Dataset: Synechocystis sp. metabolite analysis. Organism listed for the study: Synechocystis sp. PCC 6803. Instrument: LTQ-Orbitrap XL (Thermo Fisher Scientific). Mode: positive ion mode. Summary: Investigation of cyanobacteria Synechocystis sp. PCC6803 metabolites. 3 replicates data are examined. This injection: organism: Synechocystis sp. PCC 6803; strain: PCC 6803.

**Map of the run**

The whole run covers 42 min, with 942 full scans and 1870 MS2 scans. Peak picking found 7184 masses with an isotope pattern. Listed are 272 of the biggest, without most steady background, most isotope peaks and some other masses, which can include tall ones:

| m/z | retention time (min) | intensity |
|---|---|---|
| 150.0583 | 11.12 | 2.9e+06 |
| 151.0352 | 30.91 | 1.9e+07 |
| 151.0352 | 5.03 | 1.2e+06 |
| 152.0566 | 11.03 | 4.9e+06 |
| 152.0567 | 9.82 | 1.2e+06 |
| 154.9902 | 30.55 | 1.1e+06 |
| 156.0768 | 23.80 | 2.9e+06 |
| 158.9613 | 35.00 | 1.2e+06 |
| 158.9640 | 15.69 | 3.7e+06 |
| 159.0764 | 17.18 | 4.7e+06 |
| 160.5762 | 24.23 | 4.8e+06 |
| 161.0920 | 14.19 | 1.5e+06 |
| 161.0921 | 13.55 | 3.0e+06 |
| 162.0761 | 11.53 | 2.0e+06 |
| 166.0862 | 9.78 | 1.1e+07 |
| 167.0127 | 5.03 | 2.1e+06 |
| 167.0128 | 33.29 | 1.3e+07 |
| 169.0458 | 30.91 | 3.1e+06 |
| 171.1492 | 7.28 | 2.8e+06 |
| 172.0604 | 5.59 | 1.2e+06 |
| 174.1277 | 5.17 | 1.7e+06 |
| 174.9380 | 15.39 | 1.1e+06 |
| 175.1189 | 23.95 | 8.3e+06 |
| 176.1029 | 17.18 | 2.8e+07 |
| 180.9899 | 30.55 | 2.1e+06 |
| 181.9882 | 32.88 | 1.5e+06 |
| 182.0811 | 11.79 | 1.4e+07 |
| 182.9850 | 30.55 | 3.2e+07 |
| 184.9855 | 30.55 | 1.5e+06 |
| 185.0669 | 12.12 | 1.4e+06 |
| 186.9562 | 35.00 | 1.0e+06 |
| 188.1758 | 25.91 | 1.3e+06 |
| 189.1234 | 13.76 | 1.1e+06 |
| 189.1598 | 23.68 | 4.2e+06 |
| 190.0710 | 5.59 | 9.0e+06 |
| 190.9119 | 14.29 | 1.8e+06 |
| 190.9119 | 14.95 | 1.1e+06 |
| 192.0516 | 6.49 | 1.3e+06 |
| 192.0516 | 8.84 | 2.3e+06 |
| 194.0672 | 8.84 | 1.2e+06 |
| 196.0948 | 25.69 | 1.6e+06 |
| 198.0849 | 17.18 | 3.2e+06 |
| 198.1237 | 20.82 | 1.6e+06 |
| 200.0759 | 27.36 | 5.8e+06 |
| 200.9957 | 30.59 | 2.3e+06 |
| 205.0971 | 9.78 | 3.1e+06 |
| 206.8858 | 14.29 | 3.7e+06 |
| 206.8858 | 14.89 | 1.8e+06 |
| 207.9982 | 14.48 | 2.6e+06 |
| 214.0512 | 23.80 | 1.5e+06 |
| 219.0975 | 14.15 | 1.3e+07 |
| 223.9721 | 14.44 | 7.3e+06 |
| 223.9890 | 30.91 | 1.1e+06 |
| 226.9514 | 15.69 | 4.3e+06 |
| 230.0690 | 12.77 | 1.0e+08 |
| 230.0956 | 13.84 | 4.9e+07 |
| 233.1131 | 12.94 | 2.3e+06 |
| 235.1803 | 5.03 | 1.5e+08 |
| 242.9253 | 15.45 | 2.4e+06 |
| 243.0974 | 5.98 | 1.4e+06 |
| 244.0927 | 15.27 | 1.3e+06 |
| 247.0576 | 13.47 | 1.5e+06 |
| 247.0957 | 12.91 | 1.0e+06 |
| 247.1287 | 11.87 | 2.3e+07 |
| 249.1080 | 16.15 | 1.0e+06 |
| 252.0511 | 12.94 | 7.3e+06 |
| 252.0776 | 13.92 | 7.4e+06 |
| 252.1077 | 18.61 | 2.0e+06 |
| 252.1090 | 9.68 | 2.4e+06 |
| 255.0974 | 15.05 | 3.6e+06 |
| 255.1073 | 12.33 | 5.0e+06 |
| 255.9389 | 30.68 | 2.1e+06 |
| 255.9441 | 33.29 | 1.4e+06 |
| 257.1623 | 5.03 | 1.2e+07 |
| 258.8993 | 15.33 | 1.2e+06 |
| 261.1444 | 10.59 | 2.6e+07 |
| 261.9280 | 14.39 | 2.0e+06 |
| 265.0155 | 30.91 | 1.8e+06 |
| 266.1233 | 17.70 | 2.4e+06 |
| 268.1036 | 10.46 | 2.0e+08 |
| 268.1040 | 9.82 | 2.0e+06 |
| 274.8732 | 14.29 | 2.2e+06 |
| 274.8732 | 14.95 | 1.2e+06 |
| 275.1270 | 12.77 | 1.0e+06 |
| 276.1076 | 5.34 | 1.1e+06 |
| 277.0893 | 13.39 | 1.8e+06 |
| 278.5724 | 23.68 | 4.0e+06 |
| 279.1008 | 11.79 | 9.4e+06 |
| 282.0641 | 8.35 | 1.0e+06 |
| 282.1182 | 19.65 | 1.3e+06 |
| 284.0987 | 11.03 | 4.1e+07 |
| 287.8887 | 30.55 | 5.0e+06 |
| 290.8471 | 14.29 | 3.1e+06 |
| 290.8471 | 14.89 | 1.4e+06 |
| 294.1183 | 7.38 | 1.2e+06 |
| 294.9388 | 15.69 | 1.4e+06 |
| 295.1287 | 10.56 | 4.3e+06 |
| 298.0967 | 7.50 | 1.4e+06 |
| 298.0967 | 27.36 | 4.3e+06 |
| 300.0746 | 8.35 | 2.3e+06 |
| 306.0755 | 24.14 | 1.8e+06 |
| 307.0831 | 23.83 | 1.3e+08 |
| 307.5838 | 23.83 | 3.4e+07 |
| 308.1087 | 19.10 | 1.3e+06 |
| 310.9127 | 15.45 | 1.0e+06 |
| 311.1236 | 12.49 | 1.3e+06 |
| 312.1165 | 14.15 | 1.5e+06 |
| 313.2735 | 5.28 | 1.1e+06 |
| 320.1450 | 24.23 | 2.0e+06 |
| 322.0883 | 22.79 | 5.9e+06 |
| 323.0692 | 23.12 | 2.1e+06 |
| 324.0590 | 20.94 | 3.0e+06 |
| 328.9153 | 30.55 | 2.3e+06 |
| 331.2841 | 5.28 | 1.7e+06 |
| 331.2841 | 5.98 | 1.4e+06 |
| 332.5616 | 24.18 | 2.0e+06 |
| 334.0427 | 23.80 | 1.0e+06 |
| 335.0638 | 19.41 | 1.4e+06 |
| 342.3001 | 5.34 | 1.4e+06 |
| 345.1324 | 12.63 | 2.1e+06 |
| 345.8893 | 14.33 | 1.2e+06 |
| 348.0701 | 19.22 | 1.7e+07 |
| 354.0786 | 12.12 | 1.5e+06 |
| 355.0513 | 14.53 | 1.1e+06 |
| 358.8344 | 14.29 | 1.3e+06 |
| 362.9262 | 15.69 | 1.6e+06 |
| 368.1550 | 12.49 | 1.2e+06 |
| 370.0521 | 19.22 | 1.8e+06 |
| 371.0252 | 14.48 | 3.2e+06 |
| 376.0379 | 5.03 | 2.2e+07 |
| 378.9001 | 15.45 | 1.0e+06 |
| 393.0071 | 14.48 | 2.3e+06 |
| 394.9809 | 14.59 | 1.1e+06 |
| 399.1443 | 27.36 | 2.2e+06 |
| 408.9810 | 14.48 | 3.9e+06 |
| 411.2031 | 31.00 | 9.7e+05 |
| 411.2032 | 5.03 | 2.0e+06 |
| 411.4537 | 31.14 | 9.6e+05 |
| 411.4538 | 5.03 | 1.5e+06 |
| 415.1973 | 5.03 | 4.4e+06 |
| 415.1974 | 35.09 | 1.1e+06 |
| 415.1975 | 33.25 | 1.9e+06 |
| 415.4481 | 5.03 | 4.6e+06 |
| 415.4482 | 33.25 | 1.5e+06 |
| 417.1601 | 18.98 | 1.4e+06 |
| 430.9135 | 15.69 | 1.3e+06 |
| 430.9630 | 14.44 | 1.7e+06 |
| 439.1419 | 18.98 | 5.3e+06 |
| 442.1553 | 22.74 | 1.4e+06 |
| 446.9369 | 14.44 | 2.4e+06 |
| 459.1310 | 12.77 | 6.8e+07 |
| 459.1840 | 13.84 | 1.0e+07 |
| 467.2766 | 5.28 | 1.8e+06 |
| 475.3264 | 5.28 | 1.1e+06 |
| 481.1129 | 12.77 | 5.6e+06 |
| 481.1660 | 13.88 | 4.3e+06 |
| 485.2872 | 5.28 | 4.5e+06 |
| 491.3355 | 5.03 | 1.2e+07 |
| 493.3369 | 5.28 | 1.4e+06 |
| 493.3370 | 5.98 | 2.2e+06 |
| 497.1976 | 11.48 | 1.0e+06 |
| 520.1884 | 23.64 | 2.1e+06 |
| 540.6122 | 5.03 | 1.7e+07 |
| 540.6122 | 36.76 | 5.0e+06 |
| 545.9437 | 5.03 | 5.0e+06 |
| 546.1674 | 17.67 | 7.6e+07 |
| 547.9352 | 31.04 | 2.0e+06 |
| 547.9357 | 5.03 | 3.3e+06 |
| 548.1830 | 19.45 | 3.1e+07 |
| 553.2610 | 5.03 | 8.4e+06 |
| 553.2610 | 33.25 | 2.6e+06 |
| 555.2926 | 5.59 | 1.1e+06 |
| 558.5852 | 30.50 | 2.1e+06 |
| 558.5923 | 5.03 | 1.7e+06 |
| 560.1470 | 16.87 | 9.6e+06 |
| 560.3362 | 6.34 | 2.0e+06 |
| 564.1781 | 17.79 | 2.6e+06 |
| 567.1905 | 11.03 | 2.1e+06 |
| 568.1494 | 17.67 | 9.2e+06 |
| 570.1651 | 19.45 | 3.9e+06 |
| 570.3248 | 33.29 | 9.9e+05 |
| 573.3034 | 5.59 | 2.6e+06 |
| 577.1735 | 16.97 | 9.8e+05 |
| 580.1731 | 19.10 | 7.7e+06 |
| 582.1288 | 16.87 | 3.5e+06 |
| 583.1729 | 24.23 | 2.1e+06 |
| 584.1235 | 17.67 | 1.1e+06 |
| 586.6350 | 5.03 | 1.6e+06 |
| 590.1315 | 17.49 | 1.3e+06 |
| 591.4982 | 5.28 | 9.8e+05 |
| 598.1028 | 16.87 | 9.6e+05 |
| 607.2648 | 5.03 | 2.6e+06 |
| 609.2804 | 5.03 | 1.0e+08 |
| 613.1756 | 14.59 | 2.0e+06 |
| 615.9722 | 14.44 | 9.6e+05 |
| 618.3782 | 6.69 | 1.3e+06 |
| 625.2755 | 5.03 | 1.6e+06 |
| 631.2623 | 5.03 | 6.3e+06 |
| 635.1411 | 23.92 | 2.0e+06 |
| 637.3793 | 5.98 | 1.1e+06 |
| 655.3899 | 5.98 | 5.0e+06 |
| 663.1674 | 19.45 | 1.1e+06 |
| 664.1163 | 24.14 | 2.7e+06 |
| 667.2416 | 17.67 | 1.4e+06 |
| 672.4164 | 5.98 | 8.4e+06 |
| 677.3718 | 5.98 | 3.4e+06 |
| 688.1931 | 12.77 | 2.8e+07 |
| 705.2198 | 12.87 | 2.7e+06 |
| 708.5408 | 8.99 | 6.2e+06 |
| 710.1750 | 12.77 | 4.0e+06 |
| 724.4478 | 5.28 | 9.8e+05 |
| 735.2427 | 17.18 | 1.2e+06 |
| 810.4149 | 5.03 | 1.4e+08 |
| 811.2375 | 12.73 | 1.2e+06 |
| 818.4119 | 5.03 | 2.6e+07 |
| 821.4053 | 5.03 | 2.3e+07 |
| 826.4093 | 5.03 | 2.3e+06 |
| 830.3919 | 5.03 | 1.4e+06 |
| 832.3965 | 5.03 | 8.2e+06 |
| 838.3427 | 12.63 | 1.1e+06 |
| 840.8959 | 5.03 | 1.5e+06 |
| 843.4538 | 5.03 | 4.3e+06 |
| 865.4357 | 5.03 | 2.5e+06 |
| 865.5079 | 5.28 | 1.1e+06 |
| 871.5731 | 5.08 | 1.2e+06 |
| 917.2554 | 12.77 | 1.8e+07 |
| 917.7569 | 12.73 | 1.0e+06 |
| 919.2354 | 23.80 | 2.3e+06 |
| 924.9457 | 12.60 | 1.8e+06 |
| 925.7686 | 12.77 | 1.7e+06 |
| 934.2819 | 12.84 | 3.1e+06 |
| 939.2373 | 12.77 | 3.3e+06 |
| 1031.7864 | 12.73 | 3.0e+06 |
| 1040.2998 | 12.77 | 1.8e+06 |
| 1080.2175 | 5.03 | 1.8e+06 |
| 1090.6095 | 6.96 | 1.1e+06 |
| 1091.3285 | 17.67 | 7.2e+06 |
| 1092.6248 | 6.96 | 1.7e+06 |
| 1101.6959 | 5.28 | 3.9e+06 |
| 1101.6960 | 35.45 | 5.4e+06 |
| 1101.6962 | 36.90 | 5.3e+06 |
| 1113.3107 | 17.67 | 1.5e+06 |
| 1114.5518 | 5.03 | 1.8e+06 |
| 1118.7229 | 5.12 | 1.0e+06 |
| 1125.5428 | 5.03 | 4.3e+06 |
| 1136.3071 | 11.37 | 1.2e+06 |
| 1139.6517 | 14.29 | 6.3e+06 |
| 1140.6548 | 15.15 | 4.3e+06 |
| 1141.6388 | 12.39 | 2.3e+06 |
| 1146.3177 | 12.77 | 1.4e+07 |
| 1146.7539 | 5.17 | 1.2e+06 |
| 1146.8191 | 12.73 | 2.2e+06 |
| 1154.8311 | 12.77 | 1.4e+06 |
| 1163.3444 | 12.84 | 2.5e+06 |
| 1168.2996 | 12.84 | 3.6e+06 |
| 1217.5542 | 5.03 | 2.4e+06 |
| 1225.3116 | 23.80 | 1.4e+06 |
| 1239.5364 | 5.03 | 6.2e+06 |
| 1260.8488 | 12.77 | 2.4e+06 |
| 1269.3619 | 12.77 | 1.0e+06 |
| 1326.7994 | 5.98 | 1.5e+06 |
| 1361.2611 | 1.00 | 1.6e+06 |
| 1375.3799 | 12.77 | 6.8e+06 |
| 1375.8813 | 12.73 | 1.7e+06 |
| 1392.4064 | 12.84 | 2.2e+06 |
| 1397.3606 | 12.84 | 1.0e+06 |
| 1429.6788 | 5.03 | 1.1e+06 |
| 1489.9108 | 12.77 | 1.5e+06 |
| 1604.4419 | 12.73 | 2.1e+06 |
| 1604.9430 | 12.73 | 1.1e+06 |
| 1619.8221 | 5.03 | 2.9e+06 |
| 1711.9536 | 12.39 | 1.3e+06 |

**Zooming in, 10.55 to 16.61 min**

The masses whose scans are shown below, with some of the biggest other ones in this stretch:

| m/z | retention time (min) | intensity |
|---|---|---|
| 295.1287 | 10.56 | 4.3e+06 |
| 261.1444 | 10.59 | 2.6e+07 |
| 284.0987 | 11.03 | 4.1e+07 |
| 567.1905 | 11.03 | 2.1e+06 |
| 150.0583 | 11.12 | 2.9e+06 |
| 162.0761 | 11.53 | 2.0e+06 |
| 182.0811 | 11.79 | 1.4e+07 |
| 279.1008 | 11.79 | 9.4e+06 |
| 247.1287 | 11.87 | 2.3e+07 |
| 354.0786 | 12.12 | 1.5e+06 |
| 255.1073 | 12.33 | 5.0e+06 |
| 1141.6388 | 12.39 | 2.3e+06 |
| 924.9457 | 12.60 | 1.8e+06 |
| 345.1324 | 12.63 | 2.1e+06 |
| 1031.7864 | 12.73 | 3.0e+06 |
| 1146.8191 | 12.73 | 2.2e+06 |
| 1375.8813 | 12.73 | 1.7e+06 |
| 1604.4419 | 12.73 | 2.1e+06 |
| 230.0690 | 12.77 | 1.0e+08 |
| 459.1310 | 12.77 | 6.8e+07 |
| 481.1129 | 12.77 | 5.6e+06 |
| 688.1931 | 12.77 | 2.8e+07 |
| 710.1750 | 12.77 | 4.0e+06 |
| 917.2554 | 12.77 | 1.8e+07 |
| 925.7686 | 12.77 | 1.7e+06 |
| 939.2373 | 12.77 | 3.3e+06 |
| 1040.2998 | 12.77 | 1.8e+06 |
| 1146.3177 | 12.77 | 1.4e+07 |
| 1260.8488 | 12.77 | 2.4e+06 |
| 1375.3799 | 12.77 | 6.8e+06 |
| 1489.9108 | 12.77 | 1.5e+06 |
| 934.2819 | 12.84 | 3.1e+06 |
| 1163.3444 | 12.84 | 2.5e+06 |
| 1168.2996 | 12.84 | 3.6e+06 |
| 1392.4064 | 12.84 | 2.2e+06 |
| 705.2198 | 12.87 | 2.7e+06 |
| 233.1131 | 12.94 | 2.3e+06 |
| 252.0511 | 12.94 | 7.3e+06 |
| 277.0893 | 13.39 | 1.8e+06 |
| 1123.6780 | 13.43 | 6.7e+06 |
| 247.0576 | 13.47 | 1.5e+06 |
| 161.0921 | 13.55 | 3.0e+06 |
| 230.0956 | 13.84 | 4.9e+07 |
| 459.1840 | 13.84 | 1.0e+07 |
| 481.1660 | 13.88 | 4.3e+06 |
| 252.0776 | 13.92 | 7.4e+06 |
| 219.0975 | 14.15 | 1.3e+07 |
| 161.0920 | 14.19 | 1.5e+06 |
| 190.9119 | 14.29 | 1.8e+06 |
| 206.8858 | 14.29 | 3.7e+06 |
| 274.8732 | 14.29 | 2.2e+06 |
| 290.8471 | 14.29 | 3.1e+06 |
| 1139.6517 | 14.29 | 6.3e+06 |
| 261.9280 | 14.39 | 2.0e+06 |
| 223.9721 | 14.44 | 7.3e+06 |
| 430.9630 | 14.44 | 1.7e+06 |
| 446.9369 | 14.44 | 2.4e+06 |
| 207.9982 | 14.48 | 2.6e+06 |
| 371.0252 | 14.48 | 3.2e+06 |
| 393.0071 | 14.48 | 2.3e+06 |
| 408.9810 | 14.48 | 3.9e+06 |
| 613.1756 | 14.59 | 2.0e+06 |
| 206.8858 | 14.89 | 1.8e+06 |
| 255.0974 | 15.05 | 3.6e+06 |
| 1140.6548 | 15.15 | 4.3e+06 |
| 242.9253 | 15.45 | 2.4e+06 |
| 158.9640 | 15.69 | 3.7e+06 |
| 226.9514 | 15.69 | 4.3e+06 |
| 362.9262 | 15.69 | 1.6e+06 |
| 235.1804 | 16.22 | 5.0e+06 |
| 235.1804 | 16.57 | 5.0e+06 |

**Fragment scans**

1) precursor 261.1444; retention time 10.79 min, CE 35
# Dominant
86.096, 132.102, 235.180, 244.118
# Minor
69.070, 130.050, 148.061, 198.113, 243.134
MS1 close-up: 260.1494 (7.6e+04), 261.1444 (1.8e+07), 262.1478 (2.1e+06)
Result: [M+H]+ of C11H20N2O5; a weak lead is gamma-Glutamylleucine, CC(C)CC(NC(=O)CCC(N)C(=O)O)C(=O)O or something close to it. (p = 0.65). Likely class: Carboxylic acids and derivatives.
Peaks:
- 244.118: C11H18NO5+ (loss of NH3)
- 243.134: C11H19N2O4+ (loss of H2O)
- 198.113: C10H16NO3+ (loss of CH5NO2)
- 132.102: C6H14NO2+
- 86.096: C5H12N+
Ranked candidates for C11H20N2O5 [M+H]+:
- gamma-Glutamylleucine, CC(C)CC(NC(=O)CCC(N)C(=O)O)C(=O)O: 0.23
- gamma-Glu-Ile, CCC(C)C(NC(=O)CCC(N)C(=O)O)C(=O)O: 0.12
- not listed: 0.65

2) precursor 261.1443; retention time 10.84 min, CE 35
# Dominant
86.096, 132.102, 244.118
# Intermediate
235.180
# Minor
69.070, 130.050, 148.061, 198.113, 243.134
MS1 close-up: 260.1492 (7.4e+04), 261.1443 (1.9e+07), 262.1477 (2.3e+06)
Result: C11H20N2O5, [M+H]+: gamma-Glutamylleucine or an isomer (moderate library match). CC(C)CC(NC(=O)CCC(N)C(=O)O)C(=O)O. Belongs to Organic acids and derivatives > Carboxylic acids and derivatives.
Peaks:
- 244.118: C11H18NO5+ (loss of NH3)
- 243.134: C11H19N2O4+ (loss of H2O)
- 198.113: C10H16NO3+ (loss of CH5NO2)
- 132.102: C6H14NO2+
- 130.050: C5H8NO3+
- 86.096: C5H12N+

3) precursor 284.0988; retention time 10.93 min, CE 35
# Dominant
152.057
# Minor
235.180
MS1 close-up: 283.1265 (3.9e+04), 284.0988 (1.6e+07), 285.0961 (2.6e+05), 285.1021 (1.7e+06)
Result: C10H14N5O5+; most likely C10H13N5O5 as [M+H]+. No structure assigned. (p = 0.97). Likely class: Purine nucleosides.
Peaks:
- 152.057: C5H6N5O+
Ranked candidates for C10H13N5O5 [M+H]+:
- Guanosine, Nc1nc2c(ncn2C2OC(CO)C(O)C2O)c(=O)[nH]1: 0.18
- 9-pentofuranosyl-9H-purin-6-amine 1-oxide, N=c1c2ncn(C3OC(CO)C(O)C3O)c2ncn1O: 0.06
- Crotonoside, Nc1nc(O)nc2c1ncn2C1OC(CO)C(O)C1O: 0.05
- not listed: 0.71

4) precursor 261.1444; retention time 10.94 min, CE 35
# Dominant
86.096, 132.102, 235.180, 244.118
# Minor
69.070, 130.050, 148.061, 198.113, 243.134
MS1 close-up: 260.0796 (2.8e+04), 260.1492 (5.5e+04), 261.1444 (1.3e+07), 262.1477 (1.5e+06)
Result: Tentative: gamma-Glutamylleucine (C11H20N2O5, [M+H]+), CC(C)CC(NC(=O)CCC(N)C(=O)O)C(=O)O, or a close isomer. (Organic acids and derivatives > Carboxylic acids and derivatives).
Peaks:
- 244.118: C11H18NO5+ (loss of NH3)
- 243.134: C11H19N2O4+ (loss of H2O)
- 198.113: C10H16NO3+ (loss of CH5NO2)
- 132.102: C6H14NO2+
- 130.050: C5H8NO3+
- 86.096: C5H12N+

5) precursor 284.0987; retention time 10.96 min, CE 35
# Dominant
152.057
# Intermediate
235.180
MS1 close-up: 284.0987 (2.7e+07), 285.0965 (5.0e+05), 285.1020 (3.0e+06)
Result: C10H14N5O5+; most likely C10H13N5O5 as [M+H]+. No structure assigned. (p = 0.97). Likely class: Purine nucleosides.
Peaks:
- 152.057: C5H6N5O+
Ranked candidates for C10H13N5O5 [M+H]+:
- Guanosine, Nc1nc2c(ncn2C2OC(CO)C(O)C2O)c(=O)[nH]1: 0.18
- 9-pentofuranosyl-9H-purin-6-amine 1-oxide, N=c1c2ncn(C3OC(CO)C(O)C3O)c2ncn1O: 0.06
- Crotonoside, Nc1nc(O)nc2c1ncn2C1OC(CO)C(O)C1O: 0.05
- not listed: 0.71

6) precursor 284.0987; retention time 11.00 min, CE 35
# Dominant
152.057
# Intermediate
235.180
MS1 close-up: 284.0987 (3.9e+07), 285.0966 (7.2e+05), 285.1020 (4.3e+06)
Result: C10H14N5O5+; most likely C10H13N5O5 as [M+H]+. No structure assigned. (p = 0.97). Likely class: Purine nucleosides.
Peaks:
- 152.057: C5H6N5O+
Ranked candidates for C10H13N5O5 [M+H]+:
- Guanosine, Nc1nc2c(ncn2C2OC(CO)C(O)C2O)c(=O)[nH]1: 0.18
- 9-pentofuranosyl-9H-purin-6-amine 1-oxide, N=c1c2ncn(C3OC(CO)C(O)C3O)c2ncn1O: 0.06
- Crotonoside, Nc1nc(O)nc2c1ncn2C1OC(CO)C(O)C1O: 0.05
- not listed: 0.71

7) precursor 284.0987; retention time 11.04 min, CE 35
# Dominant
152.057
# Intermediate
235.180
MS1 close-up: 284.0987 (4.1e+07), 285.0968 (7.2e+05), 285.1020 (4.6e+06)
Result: C10H14N5O5+; most likely C10H13N5O5 as [M+H]+. No structure assigned. (p = 0.97). Likely class: Purine nucleosides.
Peaks:
- 152.057: C5H6N5O+
Ranked candidates for C10H13N5O5 [M+H]+:
- Guanosine, Nc1nc2c(ncn2C2OC(CO)C(O)C2O)c(=O)[nH]1: 0.18
- 9-pentofuranosyl-9H-purin-6-amine 1-oxide, N=c1c2ncn(C3OC(CO)C(O)C3O)c2ncn1O: 0.06
- Crotonoside, Nc1nc(O)nc2c1ncn2C1OC(CO)C(O)C1O: 0.05
- not listed: 0.71

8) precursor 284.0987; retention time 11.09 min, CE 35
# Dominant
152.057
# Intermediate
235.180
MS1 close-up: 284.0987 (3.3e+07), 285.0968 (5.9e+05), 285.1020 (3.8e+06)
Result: C10H14N5O5+; most likely C10H13N5O5 as [M+H]+. No structure assigned. (p = 0.97). Likely class: Purine nucleosides.
Peaks:
- 152.057: C5H6N5O+
Ranked candidates for C10H13N5O5 [M+H]+:
- Guanosine, Nc1nc2c(ncn2C2OC(CO)C(O)C2O)c(=O)[nH]1: 0.18
- 9-pentofuranosyl-9H-purin-6-amine 1-oxide, N=c1c2ncn(C3OC(CO)C(O)C3O)c2ncn1O: 0.06
- Crotonoside, Nc1nc(O)nc2c1ncn2C1OC(CO)C(O)C1O: 0.05
- not listed: 0.71

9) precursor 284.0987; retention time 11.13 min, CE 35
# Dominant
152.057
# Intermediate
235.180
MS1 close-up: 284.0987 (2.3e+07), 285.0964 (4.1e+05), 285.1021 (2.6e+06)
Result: C10H14N5O5+; most likely C10H13N5O5 as [M+H]+. No structure assigned. (p = 0.97). Likely class: Purine nucleosides.
Peaks:
- 152.057: C5H6N5O+
Ranked candidates for C10H13N5O5 [M+H]+:
- Guanosine, Nc1nc2c(ncn2C2OC(CO)C(O)C2O)c(=O)[nH]1: 0.18
- 9-pentofuranosyl-9H-purin-6-amine 1-oxide, N=c1c2ncn(C3OC(CO)C(O)C3O)c2ncn1O: 0.06
- Crotonoside, Nc1nc(O)nc2c1ncn2C1OC(CO)C(O)C1O: 0.05
- not listed: 0.71

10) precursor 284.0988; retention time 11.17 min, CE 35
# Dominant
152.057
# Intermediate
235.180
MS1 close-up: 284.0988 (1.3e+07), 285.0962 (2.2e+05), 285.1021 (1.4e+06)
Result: C10H14N5O5+; most likely C10H13N5O5 as [M+H]+. No structure assigned. (p = 0.97). Likely class: Purine nucleosides.
Peaks:
- 152.057: C5H6N5O+
Ranked candidates for C10H13N5O5 [M+H]+:
- Guanosine, Nc1nc2c(ncn2C2OC(CO)C(O)C2O)c(=O)[nH]1: 0.18
- 9-pentofuranosyl-9H-purin-6-amine 1-oxide, N=c1c2ncn(C3OC(CO)C(O)C3O)c2ncn1O: 0.06
- Crotonoside, Nc1nc(O)nc2c1ncn2C1OC(CO)C(O)C1O: 0.05
- not listed: 0.71

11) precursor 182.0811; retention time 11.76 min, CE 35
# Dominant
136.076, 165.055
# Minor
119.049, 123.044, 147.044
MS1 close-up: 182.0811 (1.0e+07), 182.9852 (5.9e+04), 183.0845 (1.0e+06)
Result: C9H12NO3+; most likely C9H11NO3 as [M+H]+. No structure assigned. (p = 0.81).
Peaks:
- 165.055: C9H9O3+ (loss of NH3)
- 147.044: C9H7O2+ (loss of H2O + NH3)
- 136.076: C8H10NO+ (loss of CH2O2)
Ranked candidates for C9H11NO3 [M+H]+:
- Tyrosine, NC(Cc1ccc(O)cc1)C(=O)O: 0.32
- 2-[(2-hydroxyphenyl)methylamino]acetic acid, O=C(O)CNCc1ccccc1O: 0.03
- not listed: 0.65

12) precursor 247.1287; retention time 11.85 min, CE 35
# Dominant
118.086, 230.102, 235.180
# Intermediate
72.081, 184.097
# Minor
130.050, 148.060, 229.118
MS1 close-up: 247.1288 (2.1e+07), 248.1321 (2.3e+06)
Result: Tentatively gamma-glutamylvaline, CC(C)C(NC(=O)CCC(N)C(=O)O)C(=O)O (C10H18N2O5, [M+H]+). (p = 0.52). Likely class: Carboxylic acids and derivatives.
Peaks:
- 230.102: C10H16NO5+ (loss of NH3)
- 229.118: C10H17N2O4+ (loss of H2O)
- 184.097: C9H14NO3+ (loss of CH5NO2)
- 118.086: C5H12NO2+
- 72.081: C4H10N+
Ranked candidates for C10H18N2O5 [M+H]+:
- gamma-glutamylvaline, CC(C)C(NC(=O)CCC(N)C(=O)O)C(=O)O: 0.52
- 2-amino-5-[[(1S)-1-carboxybutyl]amino]-5-oxopentanoic acid, CCCC(NC(=O)CCC(N)C(=O)O)C(=O)O: 0.08
- not listed: 0.40

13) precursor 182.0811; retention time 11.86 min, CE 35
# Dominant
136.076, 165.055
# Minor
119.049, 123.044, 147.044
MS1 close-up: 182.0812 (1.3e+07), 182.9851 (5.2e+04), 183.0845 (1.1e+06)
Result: C9H12NO3+; most likely C9H11NO3 as [M+H]+. No structure assigned. (p = 0.81).
Peaks:
- 165.055: C9H9O3+ (loss of NH3)
- 147.044: C9H7O2+ (loss of H2O + NH3)
- 136.076: C8H10NO+ (loss of CH2O2)
Ranked candidates for C9H11NO3 [M+H]+:
- Tyrosine, NC(Cc1ccc(O)cc1)C(=O)O: 0.32
- not listed: 0.68

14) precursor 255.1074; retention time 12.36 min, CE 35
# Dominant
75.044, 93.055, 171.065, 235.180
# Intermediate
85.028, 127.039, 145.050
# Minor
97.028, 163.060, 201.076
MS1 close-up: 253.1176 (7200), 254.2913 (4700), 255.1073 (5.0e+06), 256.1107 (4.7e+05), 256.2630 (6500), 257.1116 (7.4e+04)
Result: C9H19O8+; most likely C9H18O8 as [M+H]+. No structure assigned. (p = 1.00).
Peaks:
- 201.076: C9H13O5+ (loss of 3 H2O)
- 171.065: C8H11O4+
- 163.060: C6H11O5+ (loss of C3H8O3)
- 145.050: C6H9O4+
- 127.039: C6H7O3+
- 97.028: C5H5O2+
- 93.055: C3H9O3+
- 85.028: C4H5O2+
- 75.044: C3H7O2+
Ranked candidates for C9H18O8 [M+H]+:
- OCC(O)COC1OC(CO)C(O)C(O)C1O: 0.28
- 2-(alpha-galactosyl)glycerol, OCC(CO)OC1OC(CO)C(O)C(O)C1O: 0.18
- 3-(2,3-dihydroxypropoxy)-6-(hydroxymethyl)oxane-2,4,5-triol, OCC(O)COC1C(O)OC(CO)C(O)C1O: 0.14
- O=C(CC(O)OCC(O)CO)OCC(O)CO: 0.03
- 6-(2,3-dihydroxypropoxymethyl)oxane-2,3,4,5-tetrol, OCC(O)COCC1OC(O)C(O)C(O)C1O: 0.03
- not listed: 0.34

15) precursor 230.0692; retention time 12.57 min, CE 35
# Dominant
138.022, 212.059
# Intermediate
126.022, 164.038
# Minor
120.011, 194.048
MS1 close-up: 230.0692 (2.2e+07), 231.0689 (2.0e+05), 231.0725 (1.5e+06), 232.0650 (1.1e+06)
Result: Putatively TES (C6H15NO6S, [M+H]+): O=S(=O)(O)CCNC(CO)(CO)CO. Belongs to Organic acids and derivatives > Organic sulfonic acids and derivatives.
Peaks:
- 212.059: C6H14NO5S+ (loss of H2O)
- 194.048: C6H12NO4S+ (loss of 2 H2O)
- 164.038: C5H10NO3S+
- 138.022: C3H8NO3S+ (loss of C3H8O3)
- 126.022: C2H8NO3S+
- 120.011: C3H6NO2S+

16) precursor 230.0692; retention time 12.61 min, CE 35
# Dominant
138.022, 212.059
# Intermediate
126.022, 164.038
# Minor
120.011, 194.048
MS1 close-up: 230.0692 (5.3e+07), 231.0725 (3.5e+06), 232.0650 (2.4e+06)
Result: C6H15NO6S, seen as [M+H]+. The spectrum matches TES, O=S(=O)(O)CCNC(CO)(CO)CO (MSI level 2). Compound class: Organic sulfonic acids and derivatives.
Peaks:
- 212.059: C6H14NO5S+ (loss of H2O)
- 194.048: C6H12NO4S+ (loss of 2 H2O)
- 164.038: C5H10NO3S+
- 138.022: C3H8NO3S+ (loss of C3H8O3)
- 126.022: C2H8NO3S+
- 120.011: C3H6NO2S+

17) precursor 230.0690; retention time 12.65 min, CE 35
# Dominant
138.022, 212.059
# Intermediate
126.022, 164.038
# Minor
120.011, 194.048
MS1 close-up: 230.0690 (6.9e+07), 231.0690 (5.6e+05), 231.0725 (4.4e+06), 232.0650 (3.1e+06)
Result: TES, C6H15NO6S, [M+H]+, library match (level 2). SMILES O=S(=O)(O)CCNC(CO)(CO)CO. (Organic sulfonic acids and derivatives).
Peaks:
- 212.059: C6H14NO5S+ (loss of H2O)
- 194.048: C6H12NO4S+ (loss of 2 H2O)
- 164.038: C5H10NO3S+
- 138.022: C3H8NO3S+ (loss of C3H8O3)
- 126.022: C2H8NO3S+
- 120.011: C3H6NO2S+

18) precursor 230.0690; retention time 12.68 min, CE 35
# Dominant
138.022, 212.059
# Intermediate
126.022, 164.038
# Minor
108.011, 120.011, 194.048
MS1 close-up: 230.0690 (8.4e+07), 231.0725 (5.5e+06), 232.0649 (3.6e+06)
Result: [M+H]+, C6H15NO6S, O=S(=O)(O)CCNC(CO)(CO)CO, TES [level 2]. Class: Organic sulfonic acids and derivatives.
Peaks:
- 212.059: C6H14NO5S+ (loss of H2O)
- 194.048: C6H12NO4S+ (loss of 2 H2O)
- 164.038: C5H10NO3S+
- 138.022: C3H8NO3S+ (loss of C3H8O3)
- 126.022: C2H8NO3S+
- 120.011: C3H6NO2S+
- 108.011: C2H6NO2S+

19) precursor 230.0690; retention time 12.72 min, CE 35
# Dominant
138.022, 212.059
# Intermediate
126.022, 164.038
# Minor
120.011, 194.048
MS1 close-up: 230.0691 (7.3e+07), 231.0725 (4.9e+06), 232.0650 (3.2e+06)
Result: Neutral formula C6H15NO6S ([M+H]+); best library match TES, SMILES O=S(=O)(O)CCNC(CO)(CO)CO. (Organic sulfonic acids and derivatives).
Peaks:
- 212.059: C6H14NO5S+ (loss of H2O)
- 194.048: C6H12NO4S+ (loss of 2 H2O)
- 164.038: C5H10NO3S+
- 138.022: C3H8NO3S+ (loss of C3H8O3)
- 126.022: C2H8NO3S+
- 120.011: C3H6NO2S+

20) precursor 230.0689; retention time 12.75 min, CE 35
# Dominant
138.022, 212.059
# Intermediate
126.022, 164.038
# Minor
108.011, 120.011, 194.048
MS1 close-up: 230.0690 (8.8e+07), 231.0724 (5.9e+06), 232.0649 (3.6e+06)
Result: [M+H]+, C6H15NO6S, O=S(=O)(O)CCNC(CO)(CO)CO, TES [level 2]. Compound class: Organic acids and derivatives / Organic sulfonic acids and derivatives.
Peaks:
- 212.059: C6H14NO5S+ (loss of H2O)
- 194.048: C6H12NO4S+ (loss of 2 H2O)
- 164.038: C5H10NO3S+
- 138.022: C3H8NO3S+ (loss of C3H8O3)
- 126.022: C2H8NO3S+
- 120.011: C3H6NO2S+
- 108.011: C2H6NO2S+

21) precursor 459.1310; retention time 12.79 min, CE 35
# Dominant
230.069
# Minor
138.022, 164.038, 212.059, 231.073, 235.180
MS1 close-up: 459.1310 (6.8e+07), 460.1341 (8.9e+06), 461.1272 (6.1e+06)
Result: This mass peaks at the same time as that of scan 15, and the two masses fit one molecule, C6H15NO6S, as [M+H]+ there and [2M+H]+ here. That would make the ion C12H31N2O12S2+.
Peaks:
- 230.069: C6H16NO6S+
- 138.022: C3H8NO3S+

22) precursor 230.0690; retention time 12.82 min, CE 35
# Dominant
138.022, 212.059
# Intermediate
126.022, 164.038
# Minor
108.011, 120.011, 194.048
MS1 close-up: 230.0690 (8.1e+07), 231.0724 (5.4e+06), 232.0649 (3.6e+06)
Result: Putatively TES (C6H15NO6S, [M+H]+): O=S(=O)(O)CCNC(CO)(CO)CO. (Organic acids and derivatives > Organic sulfonic acids and derivatives).
Peaks:
- 212.059: C6H14NO5S+ (loss of H2O)
- 194.048: C6H12NO4S+ (loss of 2 H2O)
- 164.038: C5H10NO3S+
- 138.022: C3H8NO3S+ (loss of C3H8O3)
- 126.022: C2H8NO3S+
- 120.011: C3H6NO2S+
- 108.011: C2H6NO2S+

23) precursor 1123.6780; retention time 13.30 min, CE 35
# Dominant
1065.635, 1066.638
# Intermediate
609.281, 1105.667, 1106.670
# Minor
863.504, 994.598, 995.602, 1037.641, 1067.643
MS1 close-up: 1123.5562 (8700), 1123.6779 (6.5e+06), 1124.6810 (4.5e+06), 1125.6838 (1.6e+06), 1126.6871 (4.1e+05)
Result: Ion formula probably C60H92N8NaO11+. (p = 0.59).
Peaks:
- 1105.667: C60H90N8NaO10+ (loss of H2O)
- 1065.635: C57H86N8NaO10+ (loss of C3H6O)
- 994.598: C54H81N7NaO9+
Ranked candidates for C60H92N8O11 [M+Na]+:
- Aureobasidin A, CCC(C)C1NC(=O)C2CCCN2C(=O)C(Cc2ccccc2)N(C)C(=O)C(Cc2ccccc2)NC(=O)C(C(C)C)N(C)C(=O)C(C(C)CC)OC(=O)C(C(C)(C)O)N(C)C(=O)C(CC(C)C)NC(=O)C(C(C)C)N(C)C1=O: 0.29
- not listed: 0.71

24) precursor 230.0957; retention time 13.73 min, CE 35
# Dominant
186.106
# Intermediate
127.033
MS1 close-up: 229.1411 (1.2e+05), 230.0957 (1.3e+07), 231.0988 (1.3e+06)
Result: Ion formula C9H16N3O2S+; adduct and structure open. (p = 1.00).
Peaks:
- 186.106: C8H16N3S+ (loss of CO2)
- 127.033: C5H7N2S+

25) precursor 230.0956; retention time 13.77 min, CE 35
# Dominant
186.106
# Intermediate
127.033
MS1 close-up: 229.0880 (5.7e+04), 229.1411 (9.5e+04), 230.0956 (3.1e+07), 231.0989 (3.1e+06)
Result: Ion formula C9H16N3O2S+; adduct and structure open. (p = 1.00).
Peaks:
- 186.106: C8H16N3S+ (loss of CO2)
- 127.033: C5H7N2S+

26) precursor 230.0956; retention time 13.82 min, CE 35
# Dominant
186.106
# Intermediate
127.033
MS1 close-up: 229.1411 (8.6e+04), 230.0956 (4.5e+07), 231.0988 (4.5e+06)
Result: Ion formula C9H16N3O2S+; adduct and structure open. (p = 1.00).
Peaks:
- 186.106: C8H16N3S+ (loss of CO2)
- 127.033: C5H7N2S+

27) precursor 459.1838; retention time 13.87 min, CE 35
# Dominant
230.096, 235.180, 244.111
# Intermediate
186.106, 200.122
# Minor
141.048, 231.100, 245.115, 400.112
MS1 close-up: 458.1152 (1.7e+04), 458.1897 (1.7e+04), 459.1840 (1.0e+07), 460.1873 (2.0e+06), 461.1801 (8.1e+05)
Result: Appears at about the same time as scan 24, and together they fit one molecule, C9H15N3O2S, as [M+H]+ there and [2M+H]+ here. Likely Ergothioneine, C[N+](C)(C)C(Cc1cnc([S-])[nH]1)C(=O)O (C9H15N3O2S, [2M+H]+). This ion alone may not settle the call. (p = 0.76).
Peaks:
- 235.180: C14H23N2O+
- 200.122: C9H18N3S+
- 186.106: C8H16N3S+ (*C(Cc1cnc([S-])[nH]1)[N+](C)(C)C)

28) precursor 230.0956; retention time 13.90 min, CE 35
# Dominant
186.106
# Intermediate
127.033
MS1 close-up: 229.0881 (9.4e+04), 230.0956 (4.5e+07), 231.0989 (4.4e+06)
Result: Elutes with scan 27, and together they fit one molecule, C9H15N3O2S, as [2M+H]+ there and [M+H]+ here. The ion is then C9H16N3O2S+.
Peaks:
- 186.106: C8H16N3S+ (loss of CO2)
- 127.033: C5H7N2S+

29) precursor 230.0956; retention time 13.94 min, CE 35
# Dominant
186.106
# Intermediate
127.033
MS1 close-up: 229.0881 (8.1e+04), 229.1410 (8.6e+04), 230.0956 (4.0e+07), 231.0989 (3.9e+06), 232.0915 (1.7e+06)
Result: Elutes with scan 27, and the two masses fit one molecule, C9H15N3O2S, as [2M+H]+ there and [M+H]+ here. So this ion is probably C9H16N3O2S+.
Peaks:
- 186.106: C8H16N3S+ (loss of CO2)
- 127.033: C5H7N2S+

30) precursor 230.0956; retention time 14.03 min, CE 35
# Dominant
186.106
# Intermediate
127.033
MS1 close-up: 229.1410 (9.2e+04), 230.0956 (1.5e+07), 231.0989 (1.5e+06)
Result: Appears at about the same time as scan 27, and the two masses fit one molecule, C9H15N3O2S, as [2M+H]+ there and [M+H]+ here. So this ion is probably C9H16N3O2S+.
Peaks:
- 186.106: C8H16N3S+ (loss of CO2)
- 127.033: C5H7N2S+

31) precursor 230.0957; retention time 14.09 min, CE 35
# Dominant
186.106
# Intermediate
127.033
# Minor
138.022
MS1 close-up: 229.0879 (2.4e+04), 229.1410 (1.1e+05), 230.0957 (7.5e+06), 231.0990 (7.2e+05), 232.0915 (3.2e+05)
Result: This mass peaks at the same time as that of scan 27, and together they fit one molecule, C9H15N3O2S, as [2M+H]+ there and [M+H]+ here. That would make the ion C9H16N3O2S+.
Peaks:
- 186.106: C8H16N3S+ (loss of CO2)
- 127.033: C5H7N2S+

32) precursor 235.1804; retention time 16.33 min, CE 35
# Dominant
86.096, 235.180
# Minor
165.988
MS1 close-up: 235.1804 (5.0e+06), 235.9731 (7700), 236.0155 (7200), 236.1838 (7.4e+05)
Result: C14H23N2O+; most likely C14H22N2O as [M+H]+. No structure assigned. (p = 0.92).
Peaks:
- 235.180: C14H23N2O+ precursor
- 86.096: C5H12N+

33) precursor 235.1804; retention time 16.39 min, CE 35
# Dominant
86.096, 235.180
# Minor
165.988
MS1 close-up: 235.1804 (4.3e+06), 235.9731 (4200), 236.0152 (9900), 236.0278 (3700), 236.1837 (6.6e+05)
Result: C14H23N2O+; most likely C14H22N2O as [M+H]+. No structure assigned. (p = 0.95).
Peaks:
- 235.180: C14H23N2O+ precursor
- 86.096: C5H12N+

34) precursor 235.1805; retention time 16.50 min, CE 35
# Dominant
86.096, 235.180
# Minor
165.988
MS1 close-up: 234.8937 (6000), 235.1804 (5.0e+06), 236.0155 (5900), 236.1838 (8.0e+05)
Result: C14H23N2O+; most likely C14H22N2O as [M+H]+. No structure assigned. (p = 0.93).
Peaks:
- 235.180: C14H23N2O+ precursor
- 86.096: C5H12N+

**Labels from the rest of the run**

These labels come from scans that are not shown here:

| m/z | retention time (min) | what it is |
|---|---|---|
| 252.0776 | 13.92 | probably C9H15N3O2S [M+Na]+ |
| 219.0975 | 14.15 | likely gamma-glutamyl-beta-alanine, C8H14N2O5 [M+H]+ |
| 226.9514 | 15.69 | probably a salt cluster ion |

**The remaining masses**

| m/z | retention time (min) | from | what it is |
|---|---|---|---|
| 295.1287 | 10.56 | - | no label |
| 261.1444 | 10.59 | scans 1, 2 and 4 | tentatively gamma-Glutamylleucine or an isomer, C11H20N2O5 [M+H]+ |
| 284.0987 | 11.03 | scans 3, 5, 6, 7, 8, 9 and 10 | probably C10H13N5O5 [M+H]+ |
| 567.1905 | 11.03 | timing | probably [2M+H]+ of the molecule that gives 284.0987 (C10H13N5O5) |
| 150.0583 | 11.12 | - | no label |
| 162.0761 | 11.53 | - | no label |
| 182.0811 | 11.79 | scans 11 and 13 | probably C9H11NO3 [M+H]+ |
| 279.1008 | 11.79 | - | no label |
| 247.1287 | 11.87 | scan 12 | tentatively gamma-glutamylvaline, C10H18N2O5 [M+H]+ |
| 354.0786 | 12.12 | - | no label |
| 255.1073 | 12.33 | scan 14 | probably C9H18O8 [M+H]+ |
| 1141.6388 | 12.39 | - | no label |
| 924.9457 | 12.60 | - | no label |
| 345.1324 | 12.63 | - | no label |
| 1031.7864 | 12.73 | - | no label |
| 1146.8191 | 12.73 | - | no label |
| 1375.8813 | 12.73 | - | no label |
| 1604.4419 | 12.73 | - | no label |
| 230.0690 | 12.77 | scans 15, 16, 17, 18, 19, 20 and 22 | putatively TES, C6H15NO6S [M+H]+, usually a lab contaminant |
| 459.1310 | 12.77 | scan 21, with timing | probably [2M+H]+ of the molecule that gives 230.0690 (putatively TES), usually a lab contaminant |
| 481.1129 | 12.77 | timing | probably [2M+Na]+ of the molecule that gives 230.0690 (putatively TES), usually a lab contaminant |
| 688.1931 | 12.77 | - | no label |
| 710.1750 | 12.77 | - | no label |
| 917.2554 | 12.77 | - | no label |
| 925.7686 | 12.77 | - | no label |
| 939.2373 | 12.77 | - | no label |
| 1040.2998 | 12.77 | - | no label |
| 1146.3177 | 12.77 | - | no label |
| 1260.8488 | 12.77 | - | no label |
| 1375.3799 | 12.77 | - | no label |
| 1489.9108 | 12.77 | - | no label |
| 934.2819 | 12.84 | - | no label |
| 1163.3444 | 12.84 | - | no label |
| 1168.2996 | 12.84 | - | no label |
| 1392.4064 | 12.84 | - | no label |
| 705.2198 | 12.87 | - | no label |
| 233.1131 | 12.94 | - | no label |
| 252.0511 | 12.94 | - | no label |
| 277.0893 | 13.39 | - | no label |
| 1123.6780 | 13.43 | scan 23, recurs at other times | tentatively C60H92N8NaO11+ (perhaps background, or a peak's tail) |
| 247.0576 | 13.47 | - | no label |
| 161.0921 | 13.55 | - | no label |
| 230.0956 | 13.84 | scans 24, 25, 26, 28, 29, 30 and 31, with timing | probably [M+H]+ of the molecule that gives 459.1840 (likely Ergothioneine) |
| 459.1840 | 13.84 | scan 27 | likely Ergothioneine, C9H15N3O2S [2M+H]+ |
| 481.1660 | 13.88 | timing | probably [2M+Na]+ of the molecule that gives 459.1840 (likely Ergothioneine) |
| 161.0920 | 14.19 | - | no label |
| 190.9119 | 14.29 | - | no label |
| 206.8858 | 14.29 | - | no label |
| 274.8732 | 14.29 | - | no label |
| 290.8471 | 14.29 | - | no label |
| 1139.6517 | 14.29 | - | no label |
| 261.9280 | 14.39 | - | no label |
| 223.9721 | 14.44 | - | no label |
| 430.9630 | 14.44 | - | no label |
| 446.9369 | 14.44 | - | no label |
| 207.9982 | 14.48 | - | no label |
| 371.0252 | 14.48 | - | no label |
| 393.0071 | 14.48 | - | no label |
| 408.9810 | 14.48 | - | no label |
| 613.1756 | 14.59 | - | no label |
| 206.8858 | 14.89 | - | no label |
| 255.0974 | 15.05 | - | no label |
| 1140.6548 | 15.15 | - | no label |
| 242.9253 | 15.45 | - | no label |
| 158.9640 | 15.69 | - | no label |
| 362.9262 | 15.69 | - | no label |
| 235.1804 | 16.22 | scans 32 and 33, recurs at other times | probably C14H22N2O [M+H]+ (perhaps background, or a peak's tail) |
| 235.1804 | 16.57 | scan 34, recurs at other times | probably C14H22N2O [M+H]+ (perhaps background, or a peak's tail) |

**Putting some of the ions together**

- At 11.03 min, 2 masses probably come from one molecule, C10H13N5O5: 284.0987 [M+H]+ and 567.1905 [2M+H]+.
- At 12.77 min, 3 masses probably come from one molecule, putatively TES (C6H15NO6S), usually a lab contaminant: 230.0690 [M+H]+, 459.1310 [2M+H]+ and 481.1129 [2M+Na]+.
- At 13.84 min, 3 masses probably come from one molecule, likely Ergothioneine (C9H15N3O2S): 459.1840 [2M+H]+, 230.0956 [M+H]+ and 481.1660 [2M+Na]+.